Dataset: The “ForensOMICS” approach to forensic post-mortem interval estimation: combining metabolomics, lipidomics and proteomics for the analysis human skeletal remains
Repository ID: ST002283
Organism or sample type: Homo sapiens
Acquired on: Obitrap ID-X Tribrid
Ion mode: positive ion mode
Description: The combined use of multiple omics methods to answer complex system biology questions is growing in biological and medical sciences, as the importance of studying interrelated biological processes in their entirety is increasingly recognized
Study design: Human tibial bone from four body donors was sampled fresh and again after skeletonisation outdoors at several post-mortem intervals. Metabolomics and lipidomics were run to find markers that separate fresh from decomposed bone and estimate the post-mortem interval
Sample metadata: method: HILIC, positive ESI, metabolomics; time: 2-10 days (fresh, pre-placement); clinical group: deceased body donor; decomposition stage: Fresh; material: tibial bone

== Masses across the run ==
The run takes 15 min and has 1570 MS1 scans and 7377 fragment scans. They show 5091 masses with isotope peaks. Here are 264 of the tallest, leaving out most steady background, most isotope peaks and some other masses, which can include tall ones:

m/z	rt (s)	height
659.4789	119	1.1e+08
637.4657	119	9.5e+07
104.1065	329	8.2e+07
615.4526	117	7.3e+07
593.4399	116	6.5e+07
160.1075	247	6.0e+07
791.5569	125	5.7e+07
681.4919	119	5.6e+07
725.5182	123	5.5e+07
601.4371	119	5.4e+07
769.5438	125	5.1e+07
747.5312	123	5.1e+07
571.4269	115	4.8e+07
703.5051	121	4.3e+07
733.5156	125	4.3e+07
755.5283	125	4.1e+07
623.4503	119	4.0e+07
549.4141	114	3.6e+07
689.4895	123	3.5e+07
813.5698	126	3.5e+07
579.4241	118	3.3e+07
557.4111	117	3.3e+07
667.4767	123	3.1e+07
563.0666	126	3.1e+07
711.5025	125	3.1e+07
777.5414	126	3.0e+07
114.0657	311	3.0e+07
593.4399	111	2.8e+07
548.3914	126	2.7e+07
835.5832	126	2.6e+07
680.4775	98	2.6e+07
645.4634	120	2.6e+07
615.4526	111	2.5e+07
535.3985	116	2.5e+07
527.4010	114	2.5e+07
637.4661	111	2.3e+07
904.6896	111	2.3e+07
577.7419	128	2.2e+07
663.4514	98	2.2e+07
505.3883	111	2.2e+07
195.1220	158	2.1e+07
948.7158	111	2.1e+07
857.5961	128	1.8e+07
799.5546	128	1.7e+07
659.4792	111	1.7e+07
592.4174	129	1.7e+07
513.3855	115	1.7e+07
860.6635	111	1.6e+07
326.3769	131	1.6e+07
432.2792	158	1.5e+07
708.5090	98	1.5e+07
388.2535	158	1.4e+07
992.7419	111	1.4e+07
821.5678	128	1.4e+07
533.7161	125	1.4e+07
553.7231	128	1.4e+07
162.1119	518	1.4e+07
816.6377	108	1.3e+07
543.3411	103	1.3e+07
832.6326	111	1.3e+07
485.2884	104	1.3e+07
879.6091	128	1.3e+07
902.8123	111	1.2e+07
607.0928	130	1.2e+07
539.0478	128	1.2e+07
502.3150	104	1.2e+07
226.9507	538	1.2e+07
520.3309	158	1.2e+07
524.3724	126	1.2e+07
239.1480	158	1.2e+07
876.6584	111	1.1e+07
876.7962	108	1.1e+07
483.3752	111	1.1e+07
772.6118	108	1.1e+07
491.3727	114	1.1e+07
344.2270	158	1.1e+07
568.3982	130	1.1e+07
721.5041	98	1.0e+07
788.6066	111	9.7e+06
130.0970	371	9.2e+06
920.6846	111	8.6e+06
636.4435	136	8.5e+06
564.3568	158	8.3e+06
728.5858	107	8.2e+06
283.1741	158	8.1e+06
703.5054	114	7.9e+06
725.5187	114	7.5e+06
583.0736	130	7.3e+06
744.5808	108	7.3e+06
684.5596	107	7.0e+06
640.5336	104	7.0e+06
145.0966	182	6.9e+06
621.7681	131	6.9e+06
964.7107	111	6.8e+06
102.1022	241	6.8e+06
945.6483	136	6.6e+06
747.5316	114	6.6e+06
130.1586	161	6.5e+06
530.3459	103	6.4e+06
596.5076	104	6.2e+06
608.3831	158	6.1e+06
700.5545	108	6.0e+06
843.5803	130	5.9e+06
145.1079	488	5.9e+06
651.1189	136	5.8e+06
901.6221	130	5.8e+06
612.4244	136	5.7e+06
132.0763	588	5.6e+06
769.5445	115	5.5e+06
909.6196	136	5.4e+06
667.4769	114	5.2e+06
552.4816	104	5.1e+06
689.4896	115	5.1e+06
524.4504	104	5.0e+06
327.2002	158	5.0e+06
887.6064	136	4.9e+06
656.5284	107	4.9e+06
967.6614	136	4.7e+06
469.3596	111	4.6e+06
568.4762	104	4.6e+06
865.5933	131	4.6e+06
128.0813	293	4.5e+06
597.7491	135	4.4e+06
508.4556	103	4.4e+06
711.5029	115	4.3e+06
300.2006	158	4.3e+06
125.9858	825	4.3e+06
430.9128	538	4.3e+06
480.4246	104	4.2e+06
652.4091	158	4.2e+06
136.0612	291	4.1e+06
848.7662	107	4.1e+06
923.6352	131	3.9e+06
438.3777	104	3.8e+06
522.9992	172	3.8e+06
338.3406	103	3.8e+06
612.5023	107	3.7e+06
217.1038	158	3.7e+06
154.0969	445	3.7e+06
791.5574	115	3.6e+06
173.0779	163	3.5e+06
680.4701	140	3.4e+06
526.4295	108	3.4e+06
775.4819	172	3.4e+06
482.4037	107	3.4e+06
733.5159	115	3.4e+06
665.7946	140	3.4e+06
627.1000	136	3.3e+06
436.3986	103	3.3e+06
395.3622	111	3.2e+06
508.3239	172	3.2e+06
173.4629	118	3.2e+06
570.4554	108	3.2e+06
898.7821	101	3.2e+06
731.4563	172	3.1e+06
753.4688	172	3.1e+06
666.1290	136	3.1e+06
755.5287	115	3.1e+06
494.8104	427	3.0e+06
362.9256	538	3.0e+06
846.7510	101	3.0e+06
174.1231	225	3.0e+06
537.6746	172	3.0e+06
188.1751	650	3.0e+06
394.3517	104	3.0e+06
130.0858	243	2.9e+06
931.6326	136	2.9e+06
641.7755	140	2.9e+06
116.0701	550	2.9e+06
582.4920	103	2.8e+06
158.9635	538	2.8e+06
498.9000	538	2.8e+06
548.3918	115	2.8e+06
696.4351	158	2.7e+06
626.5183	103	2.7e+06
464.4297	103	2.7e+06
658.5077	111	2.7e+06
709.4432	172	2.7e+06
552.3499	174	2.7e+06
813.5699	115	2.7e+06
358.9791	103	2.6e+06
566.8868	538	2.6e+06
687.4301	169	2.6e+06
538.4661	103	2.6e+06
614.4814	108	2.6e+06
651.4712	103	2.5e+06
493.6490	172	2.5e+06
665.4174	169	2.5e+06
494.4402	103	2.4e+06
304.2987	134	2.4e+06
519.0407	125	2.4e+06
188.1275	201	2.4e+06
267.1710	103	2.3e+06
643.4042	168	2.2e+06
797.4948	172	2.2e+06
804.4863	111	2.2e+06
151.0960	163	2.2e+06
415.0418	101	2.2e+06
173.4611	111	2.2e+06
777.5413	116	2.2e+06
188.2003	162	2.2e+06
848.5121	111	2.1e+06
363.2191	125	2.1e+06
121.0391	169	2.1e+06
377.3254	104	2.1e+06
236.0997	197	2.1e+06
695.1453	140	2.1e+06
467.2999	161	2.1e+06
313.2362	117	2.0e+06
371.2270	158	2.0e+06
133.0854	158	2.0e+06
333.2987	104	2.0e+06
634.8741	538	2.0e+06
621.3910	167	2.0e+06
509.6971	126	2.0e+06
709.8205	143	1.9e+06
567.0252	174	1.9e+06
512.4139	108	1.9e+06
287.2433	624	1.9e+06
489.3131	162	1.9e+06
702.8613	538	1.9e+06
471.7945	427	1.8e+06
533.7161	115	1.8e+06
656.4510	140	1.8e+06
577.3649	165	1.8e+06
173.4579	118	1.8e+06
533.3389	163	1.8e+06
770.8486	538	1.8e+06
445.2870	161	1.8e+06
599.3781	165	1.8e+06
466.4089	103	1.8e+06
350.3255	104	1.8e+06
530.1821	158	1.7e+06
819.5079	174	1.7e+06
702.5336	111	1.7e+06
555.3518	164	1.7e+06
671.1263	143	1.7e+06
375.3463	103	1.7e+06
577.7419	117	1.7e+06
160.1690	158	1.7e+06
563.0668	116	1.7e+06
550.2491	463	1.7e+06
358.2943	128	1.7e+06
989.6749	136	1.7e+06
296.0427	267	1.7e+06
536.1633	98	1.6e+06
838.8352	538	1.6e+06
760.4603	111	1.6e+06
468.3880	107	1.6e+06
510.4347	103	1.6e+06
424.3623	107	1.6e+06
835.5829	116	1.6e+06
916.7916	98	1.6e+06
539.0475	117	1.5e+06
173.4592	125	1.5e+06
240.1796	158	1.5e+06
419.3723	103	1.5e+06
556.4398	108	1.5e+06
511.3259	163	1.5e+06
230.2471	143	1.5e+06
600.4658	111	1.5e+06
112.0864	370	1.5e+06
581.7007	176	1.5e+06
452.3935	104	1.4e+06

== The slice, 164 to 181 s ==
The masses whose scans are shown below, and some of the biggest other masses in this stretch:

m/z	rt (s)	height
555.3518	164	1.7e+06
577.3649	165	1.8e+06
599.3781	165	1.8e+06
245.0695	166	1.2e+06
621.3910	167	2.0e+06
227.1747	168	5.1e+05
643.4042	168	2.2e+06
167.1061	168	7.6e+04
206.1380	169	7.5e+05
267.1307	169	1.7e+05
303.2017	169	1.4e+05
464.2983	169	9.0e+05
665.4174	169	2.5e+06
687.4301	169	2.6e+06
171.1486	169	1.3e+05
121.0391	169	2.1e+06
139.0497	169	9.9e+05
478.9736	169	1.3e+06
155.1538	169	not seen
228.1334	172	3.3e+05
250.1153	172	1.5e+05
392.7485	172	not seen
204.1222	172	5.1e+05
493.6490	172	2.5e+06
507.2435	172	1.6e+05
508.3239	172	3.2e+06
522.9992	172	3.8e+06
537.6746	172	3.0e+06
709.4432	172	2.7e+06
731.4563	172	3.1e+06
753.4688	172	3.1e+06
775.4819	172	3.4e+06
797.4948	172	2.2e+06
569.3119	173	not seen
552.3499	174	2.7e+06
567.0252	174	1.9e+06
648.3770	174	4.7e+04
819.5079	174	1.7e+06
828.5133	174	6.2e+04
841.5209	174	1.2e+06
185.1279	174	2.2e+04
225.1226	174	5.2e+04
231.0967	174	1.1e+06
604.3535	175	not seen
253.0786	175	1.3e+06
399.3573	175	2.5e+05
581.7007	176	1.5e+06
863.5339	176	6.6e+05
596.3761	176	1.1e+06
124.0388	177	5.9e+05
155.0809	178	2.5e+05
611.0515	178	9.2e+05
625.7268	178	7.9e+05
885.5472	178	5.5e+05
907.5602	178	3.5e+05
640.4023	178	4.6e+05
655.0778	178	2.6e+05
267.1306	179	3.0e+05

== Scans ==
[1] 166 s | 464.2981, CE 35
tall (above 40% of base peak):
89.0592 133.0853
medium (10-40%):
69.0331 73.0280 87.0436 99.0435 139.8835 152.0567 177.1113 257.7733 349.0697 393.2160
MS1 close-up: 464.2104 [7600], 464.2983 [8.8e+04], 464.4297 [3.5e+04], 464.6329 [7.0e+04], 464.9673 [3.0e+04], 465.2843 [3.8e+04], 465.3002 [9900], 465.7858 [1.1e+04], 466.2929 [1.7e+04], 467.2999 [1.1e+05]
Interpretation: Likely multiply charged ion. Another ion of the same compound would help confirm this. Confidence 0.90. The spectrum may be mixed.

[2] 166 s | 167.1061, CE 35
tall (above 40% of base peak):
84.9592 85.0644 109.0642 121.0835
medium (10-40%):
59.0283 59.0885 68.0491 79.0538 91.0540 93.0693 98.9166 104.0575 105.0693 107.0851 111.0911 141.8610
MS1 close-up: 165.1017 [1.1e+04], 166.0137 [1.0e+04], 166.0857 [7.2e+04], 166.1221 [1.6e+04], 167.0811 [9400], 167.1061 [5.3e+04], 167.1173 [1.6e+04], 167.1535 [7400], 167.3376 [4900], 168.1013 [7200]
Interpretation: C10H15O2+; most likely C10H14O2 as [M+H]+. No structure assigned.

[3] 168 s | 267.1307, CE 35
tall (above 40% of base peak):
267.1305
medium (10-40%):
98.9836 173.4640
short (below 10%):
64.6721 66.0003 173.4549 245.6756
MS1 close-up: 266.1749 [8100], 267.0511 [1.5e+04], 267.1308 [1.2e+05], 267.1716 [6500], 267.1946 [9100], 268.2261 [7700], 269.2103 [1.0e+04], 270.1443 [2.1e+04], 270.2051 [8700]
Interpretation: Best ion formula, uncertain: C11H20N2NaO4+. This scan alone may not settle the call.

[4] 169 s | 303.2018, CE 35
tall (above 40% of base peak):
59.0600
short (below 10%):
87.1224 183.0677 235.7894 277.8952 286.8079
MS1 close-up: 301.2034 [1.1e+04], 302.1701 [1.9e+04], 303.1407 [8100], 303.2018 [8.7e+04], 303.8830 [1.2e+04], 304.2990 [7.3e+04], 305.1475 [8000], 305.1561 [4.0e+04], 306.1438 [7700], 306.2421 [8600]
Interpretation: Best ion formula, uncertain: C13H27N4O4+. Another ion of the same compound would help confirm this. Confidence 0.51.
Peaks: 59.0600: C2H7N2+

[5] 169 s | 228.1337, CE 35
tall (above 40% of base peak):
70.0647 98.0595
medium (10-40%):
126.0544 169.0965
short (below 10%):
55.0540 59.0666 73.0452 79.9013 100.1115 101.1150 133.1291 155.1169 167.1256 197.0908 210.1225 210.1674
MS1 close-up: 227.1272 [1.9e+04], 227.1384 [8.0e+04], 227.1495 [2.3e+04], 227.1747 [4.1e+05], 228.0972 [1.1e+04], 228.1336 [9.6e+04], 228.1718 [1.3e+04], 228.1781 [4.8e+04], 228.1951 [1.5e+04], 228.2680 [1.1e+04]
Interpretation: C10H18N3O3+; most likely C10H17N3O3 as [M+H]+. No structure assigned. Confidence 0.80. Class: Carboxylic acids and derivatives. The spectrum may be mixed.
Peaks: 70.0647: C4H8N+; 98.0595: C5H8NO+; 100.1115: C6H14N+; 126.0544: C6H8NO2+; 155.1169: C8H15N2O+; 169.0965: C8H13N2O2+; 210.1225: C10H16N3O2+
Chance of each structure for C10H17N3O3 [M+H]+: 20% CNC(=O)C(C)NC(=O)C1CCCN1C=O (in silico); 80% other

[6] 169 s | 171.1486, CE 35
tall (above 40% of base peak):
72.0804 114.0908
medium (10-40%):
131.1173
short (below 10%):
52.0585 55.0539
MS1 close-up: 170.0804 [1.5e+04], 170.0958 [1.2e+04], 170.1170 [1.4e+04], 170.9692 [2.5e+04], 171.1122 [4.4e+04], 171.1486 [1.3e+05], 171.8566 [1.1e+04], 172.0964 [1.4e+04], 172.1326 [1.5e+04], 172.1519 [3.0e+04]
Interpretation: C9H19N2O+; most likely C9H18N2O as [M+H]+. No structure assigned. Confidence 0.86.
Peaks: 55.0539: C4H7+; 72.0804: C4H10N+; 114.0908: C6H12NO+; 131.1173: C6H15N2O+

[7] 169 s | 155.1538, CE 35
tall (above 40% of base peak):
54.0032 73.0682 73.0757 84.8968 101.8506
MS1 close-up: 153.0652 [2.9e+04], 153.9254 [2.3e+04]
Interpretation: Composition C9H19N2+; not identified further. This scan alone may not settle the call. Much of the strong signal is not assigned to this ion.

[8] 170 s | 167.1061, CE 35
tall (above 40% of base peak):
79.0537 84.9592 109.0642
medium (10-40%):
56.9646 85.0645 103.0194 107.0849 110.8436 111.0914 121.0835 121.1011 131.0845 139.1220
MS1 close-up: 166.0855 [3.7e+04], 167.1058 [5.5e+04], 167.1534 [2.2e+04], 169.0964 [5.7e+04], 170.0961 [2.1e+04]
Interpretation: C10H15O2+; most likely C10H14O2 as [M+H]+. No structure assigned.

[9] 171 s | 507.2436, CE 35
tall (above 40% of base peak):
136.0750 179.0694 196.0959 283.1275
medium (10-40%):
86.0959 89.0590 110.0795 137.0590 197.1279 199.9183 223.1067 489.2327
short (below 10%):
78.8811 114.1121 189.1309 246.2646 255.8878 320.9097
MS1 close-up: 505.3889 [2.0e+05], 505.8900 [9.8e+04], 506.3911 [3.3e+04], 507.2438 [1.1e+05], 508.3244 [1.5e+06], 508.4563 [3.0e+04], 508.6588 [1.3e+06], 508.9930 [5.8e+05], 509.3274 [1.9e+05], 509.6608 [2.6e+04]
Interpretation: C24H35N4O8+; most likely C24H34N4O8 as [M+H]+. No structure assigned. Confidence 0.95. Class: Polypeptides.
Peaks: 86.0959: C5H12N+; 89.0590: C4H9O2+; 136.0750: C8H10NO+; 137.0590: C8H9O2+; 179.0694: C10H11O3+; 196.0959: C10H14NO3+; 197.1279: C10H17N2O2+; 223.1067: C11H15N2O3+; 283.1275: C13H19N2O5+; 489.2327: C24H33N4O7+
Chance of each structure for C24H34N4O8 [M+H]+: 7% COC(=O)C(Cc1ccc(O)cc1)NC(=O)C(CO)NC(=O)C(CC(C)C)NC(=O)C1CCC(=O)N1 (in silico); 4% CCC(C)C(NC(=O)C1CCC(=O)N1)C(=O)NC(CO)C(=O)NC(Cc1ccc(O)cc1)C(=O)OC (in silico); 89% other

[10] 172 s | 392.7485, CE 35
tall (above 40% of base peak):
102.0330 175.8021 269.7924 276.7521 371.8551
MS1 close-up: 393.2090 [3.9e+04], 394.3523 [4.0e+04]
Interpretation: Likely inorganic or metal-containing ion. Confidence 0.65.

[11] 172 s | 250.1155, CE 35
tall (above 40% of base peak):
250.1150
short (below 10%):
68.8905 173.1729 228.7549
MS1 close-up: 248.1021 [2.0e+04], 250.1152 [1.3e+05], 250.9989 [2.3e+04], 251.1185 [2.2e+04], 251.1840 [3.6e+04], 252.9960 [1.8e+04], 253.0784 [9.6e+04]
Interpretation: Elutes with scan 5, and the two masses fit one molecule, C10H17N3O3, as [M+H]+ there and [M+Na]+ here. So this ion is probably C10H17N3NaO3+.

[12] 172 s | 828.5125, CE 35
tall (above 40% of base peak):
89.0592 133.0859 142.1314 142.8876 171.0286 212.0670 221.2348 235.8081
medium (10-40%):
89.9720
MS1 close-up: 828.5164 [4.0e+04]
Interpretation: Tentatively OCCOCCOCCOCCOCCOCCOCCOCCOCCOCCOCCOCCOCCOCCOCCOCCOCCOCCO (C36H74O19, [M+NH4]+). This scan alone may not settle the call. Confidence 0.63.
Peaks: 89.0592: C4H9O2+; 133.0859: C6H13O3+; 171.0286: C7H7O5+; 212.0670: C10H12O5+•
Chance of each structure for C36H74O19 [M+NH4]+: 63% OCCOCCOCCOCCOCCOCCOCCOCCOCCOCCOCCOCCOCCOCCOCCOCCOCCOCCO; 37% other

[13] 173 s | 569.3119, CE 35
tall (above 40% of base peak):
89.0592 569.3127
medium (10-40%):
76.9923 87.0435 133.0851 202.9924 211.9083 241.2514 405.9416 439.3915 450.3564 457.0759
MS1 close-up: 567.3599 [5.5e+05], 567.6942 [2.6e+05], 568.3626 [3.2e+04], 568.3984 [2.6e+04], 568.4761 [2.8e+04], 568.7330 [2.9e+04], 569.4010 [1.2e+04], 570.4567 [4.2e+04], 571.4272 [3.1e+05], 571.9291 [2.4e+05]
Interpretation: [M+Na]+ of C24H50O13, probably dodecaethylene glycol, OCCOCCOCCOCCOCCOCCOCCOCCOCCOCCOCCOCCO. Confidence 0.80.
Peaks: 87.0435: C4H7O2+; 89.0592: C4H9O2+ (*CCOCCO); 133.0851: C6H13O3+ (*CCOCCOCCO); 241.2514: C16H33O+; 569.3127: C24H50NaO13+ (precursor)
Chance of each structure for C24H50O13 [M+Na]+: 80% dodecaethylene glycol, OCCOCCOCCOCCOCCOCCOCCOCCOCCOCCOCCOCCO; 20% other

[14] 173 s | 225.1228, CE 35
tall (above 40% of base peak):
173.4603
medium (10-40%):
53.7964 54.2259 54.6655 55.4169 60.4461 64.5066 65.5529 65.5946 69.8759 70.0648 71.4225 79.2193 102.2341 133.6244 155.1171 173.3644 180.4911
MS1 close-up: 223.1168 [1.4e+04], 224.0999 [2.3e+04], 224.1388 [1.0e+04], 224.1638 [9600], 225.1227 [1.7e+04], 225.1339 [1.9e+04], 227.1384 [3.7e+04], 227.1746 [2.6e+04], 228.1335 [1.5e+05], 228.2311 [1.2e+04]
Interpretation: Composition C11H17N2O3+; not identified further. This scan alone may not settle the call. Much of the strong signal is not assigned to this ion. The spectrum may be mixed.

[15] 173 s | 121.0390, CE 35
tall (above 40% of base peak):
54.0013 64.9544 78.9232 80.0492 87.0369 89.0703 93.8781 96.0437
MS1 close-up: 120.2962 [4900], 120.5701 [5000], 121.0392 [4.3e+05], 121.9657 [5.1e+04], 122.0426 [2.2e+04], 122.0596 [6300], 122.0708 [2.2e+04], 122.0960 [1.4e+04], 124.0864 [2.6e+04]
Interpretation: Best ion formula, uncertain: C6H5N2O+. This scan alone may not settle the call. Much of the strong signal is not assigned to this ion.

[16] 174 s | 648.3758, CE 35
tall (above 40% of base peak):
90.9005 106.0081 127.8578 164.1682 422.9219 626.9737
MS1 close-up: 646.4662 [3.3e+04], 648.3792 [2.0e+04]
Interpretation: Best ion formula, uncertain: C28H58NO15+. This scan alone may not settle the call. Much of the strong signal is not assigned to this ion.

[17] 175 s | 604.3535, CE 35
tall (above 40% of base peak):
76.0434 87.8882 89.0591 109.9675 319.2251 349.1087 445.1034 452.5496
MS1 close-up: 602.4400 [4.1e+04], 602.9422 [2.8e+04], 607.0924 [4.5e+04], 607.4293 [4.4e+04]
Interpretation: Best ion formula, uncertain: C26H54NO14+. This scan alone may not settle the call. Much of the strong signal is not assigned to this ion.

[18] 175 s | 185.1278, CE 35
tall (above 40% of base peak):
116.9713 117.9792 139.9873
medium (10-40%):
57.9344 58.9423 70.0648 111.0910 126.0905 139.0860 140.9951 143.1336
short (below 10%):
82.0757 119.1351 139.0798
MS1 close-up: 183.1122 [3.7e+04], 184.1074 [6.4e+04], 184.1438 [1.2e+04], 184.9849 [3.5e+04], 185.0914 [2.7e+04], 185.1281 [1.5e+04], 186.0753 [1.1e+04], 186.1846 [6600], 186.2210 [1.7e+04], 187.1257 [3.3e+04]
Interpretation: Best ion formula, uncertain: C9H17N2O2+. This scan alone may not settle the call. Much of the strong signal is not assigned to this ion. The spectrum may be mixed.

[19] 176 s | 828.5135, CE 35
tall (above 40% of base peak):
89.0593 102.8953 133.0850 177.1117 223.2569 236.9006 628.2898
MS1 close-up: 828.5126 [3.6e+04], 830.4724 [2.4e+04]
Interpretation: Tentatively OCCOCCOCCOCCOCCOCCOCCOCCOCCOCCOCCOCCOCCOCCOCCOCCOCCOCCO (C36H74O19, [M+NH4]+). Much of the strong signal is not assigned to this ion.

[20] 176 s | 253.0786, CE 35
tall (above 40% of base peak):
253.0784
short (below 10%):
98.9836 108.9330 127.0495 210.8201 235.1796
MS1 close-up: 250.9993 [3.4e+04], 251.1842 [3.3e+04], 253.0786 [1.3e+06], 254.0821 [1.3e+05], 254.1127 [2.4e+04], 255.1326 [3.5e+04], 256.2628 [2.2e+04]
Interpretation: C9H14N2NaO5+; most likely C9H14N2O5 as [M+Na]+. No structure assigned. Confidence 0.91. Class: Carboxylic acids and derivatives. Another ion of the same compound would help confirm this.
Peaks: 127.0495: C5H7N2O2+; 253.0784: C9H14N2NaO5+ (precursor)

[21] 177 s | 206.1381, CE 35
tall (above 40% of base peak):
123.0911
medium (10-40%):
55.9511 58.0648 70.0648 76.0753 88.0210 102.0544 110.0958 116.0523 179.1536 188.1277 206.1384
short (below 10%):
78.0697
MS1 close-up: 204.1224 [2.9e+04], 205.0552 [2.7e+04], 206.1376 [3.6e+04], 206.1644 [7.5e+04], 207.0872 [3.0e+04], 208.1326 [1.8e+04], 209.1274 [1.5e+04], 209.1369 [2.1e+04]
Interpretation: Composition C9H20NO4+; not identified further. Much of the strong signal is not assigned to this ion. The spectrum may be mixed.

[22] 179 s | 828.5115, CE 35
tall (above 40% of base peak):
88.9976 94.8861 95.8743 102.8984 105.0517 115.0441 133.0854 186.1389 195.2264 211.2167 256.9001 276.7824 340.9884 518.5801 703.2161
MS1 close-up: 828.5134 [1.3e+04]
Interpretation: Best ion formula, uncertain: C36H78NO19+. This scan alone may not settle the call. Much of the strong signal is not assigned to this ion.

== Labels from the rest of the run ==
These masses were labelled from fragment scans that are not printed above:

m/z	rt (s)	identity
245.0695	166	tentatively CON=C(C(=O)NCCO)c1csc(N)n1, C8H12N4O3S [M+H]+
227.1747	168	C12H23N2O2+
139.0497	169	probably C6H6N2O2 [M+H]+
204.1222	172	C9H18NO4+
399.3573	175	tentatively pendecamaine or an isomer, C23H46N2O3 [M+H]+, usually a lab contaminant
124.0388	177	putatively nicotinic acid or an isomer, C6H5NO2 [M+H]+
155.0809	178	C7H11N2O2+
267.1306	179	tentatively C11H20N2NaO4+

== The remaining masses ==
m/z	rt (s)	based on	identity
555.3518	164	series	probably a PEG-type polymer or detergent, one of a series 44.026 Da apart in neutral mass
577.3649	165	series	probably a PEG-type polymer or detergent, one of a series 44.026 Da apart in neutral mass
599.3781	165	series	probably a PEG-type polymer or detergent, one of a series 44.026 Da apart in neutral mass
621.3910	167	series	probably a PEG-type polymer or detergent, one of a series 44.026 Da apart in neutral mass
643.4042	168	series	probably a PEG-type polymer or detergent, one of a series 44.026 Da apart in neutral mass
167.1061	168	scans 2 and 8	probably C10H14O2 [M+H]+
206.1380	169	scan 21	probably C9H20NO4+ (the spectrum may be mixed)
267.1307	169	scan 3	tentatively C11H20N2NaO4+
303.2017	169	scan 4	tentatively C13H27N4O4+
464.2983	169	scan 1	probably a multiply charged ion, in a PEG-type series, so probably a contaminant
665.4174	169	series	probably a PEG-type polymer or detergent, one of a series 44.026 Da apart in neutral mass
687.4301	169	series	probably a PEG-type polymer or detergent, one of a series 44.026 Da apart in neutral mass
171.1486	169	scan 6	probably C9H18N2O [M+H]+
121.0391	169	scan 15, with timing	probably [M+H-H2O]+ of the molecule that gives 139.0497 (C6H6N2O2)
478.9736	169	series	probably a PEG-type polymer or detergent, one of a series 44.026 Da apart in neutral mass
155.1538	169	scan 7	probably C9H19N2+ (the spectrum may be mixed) (not in the survey scan, so doubtful)
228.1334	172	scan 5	probably C10H17N3O3 [M+H]+ (the spectrum may be mixed)
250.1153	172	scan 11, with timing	probably [M+Na]+ of the molecule that gives 228.1334 (C10H17N3O3)
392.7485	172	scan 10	probably an inorganic or metal-containing ion (not in the survey scan, so doubtful)
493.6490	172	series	probably a PEG-type polymer or detergent, one of a series 44.026 Da apart in neutral mass
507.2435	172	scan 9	probably C24H34N4O8 [M+H]+
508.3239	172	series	probably a PEG-type polymer or detergent, one of a series 44.026 Da apart in neutral mass
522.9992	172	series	probably a PEG-type polymer or detergent, one of a series 44.026 Da apart in neutral mass
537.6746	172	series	probably a PEG-type polymer or detergent, one of a series 44.026 Da apart in neutral mass
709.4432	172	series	probably a PEG-type polymer or detergent, one of a series 44.026 Da apart in neutral mass
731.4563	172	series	probably a PEG-type polymer or detergent, one of a series 44.026 Da apart in neutral mass
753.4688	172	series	probably a PEG-type polymer or detergent, one of a series 44.026 Da apart in neutral mass
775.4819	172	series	probably a PEG-type polymer or detergent, one of a series 44.026 Da apart in neutral mass
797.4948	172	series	probably a PEG-type polymer or detergent, one of a series 44.026 Da apart in neutral mass
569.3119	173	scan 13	likely dodecaethylene glycol, C24H50O13 [M+Na]+, usually a lab contaminant (not in the survey scan, so doubtful)
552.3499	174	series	probably a PEG-type polymer or detergent, one of a series 44.026 Da apart in neutral mass
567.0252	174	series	probably a PEG-type polymer or detergent, one of a series 44.026 Da apart in neutral mass
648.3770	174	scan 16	tentatively C28H58NO15+ (the spectrum may be mixed)
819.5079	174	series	probably a PEG-type polymer or detergent, one of a series 44.026 Da apart in neutral mass
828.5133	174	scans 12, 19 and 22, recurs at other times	tentatively OCCOCCOCCOCCOCCOCCOCCOCCOCCOCCOCCOCCOCCOCCOCCOCCOCCOCCO, C36H74O19 [M+NH4]+, usually a lab contaminant (perhaps background, or a peak's tail)
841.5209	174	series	probably a PEG-type polymer or detergent, one of a series 44.026 Da apart in neutral mass
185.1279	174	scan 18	tentatively C9H17N2O2+ (the spectrum may be mixed)
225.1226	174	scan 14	probably C11H17N2O3+ (the spectrum may be mixed)
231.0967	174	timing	probably [M+H]+ of the molecule that gives 253.0786 (C9H14N2O5)
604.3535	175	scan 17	tentatively C26H54NO14+ (the spectrum may be mixed) (not in the survey scan, so doubtful)
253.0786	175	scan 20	probably C9H14N2O5 [M+Na]+
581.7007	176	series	probably a PEG-type polymer or detergent, one of a series 44.026 Da apart in neutral mass
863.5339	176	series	probably a PEG-type polymer or detergent, one of a series 44.026 Da apart in neutral mass
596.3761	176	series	probably a PEG-type polymer or detergent, one of a series 44.026 Da apart in neutral mass
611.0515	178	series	probably a PEG-type polymer or detergent, one of a series 44.026 Da apart in neutral mass
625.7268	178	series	probably a PEG-type polymer or detergent, one of a series 44.026 Da apart in neutral mass
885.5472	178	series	probably a PEG-type polymer or detergent, one of a series 44.026 Da apart in neutral mass
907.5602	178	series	probably a PEG-type polymer or detergent, one of a series 44.026 Da apart in neutral mass
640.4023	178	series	probably a PEG-type polymer or detergent, one of a series 44.026 Da apart in neutral mass
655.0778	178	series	probably a PEG-type polymer or detergent, one of a series 44.026 Da apart in neutral mass

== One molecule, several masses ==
- At 169 s, 2 masses probably come from one molecule, C6H6N2O2: 139.0497 [M+H]+ and 121.0391 [M+H-H2O]+.
- At 172 s, 2 masses probably come from one molecule, C10H17N3O3: 228.1334 [M+H]+ and 250.1153 [M+Na]+.
- At 175 s, 2 masses probably come from one molecule, C9H14N2O5: 253.0786 [M+Na]+ and 231.0967 [M+H]+.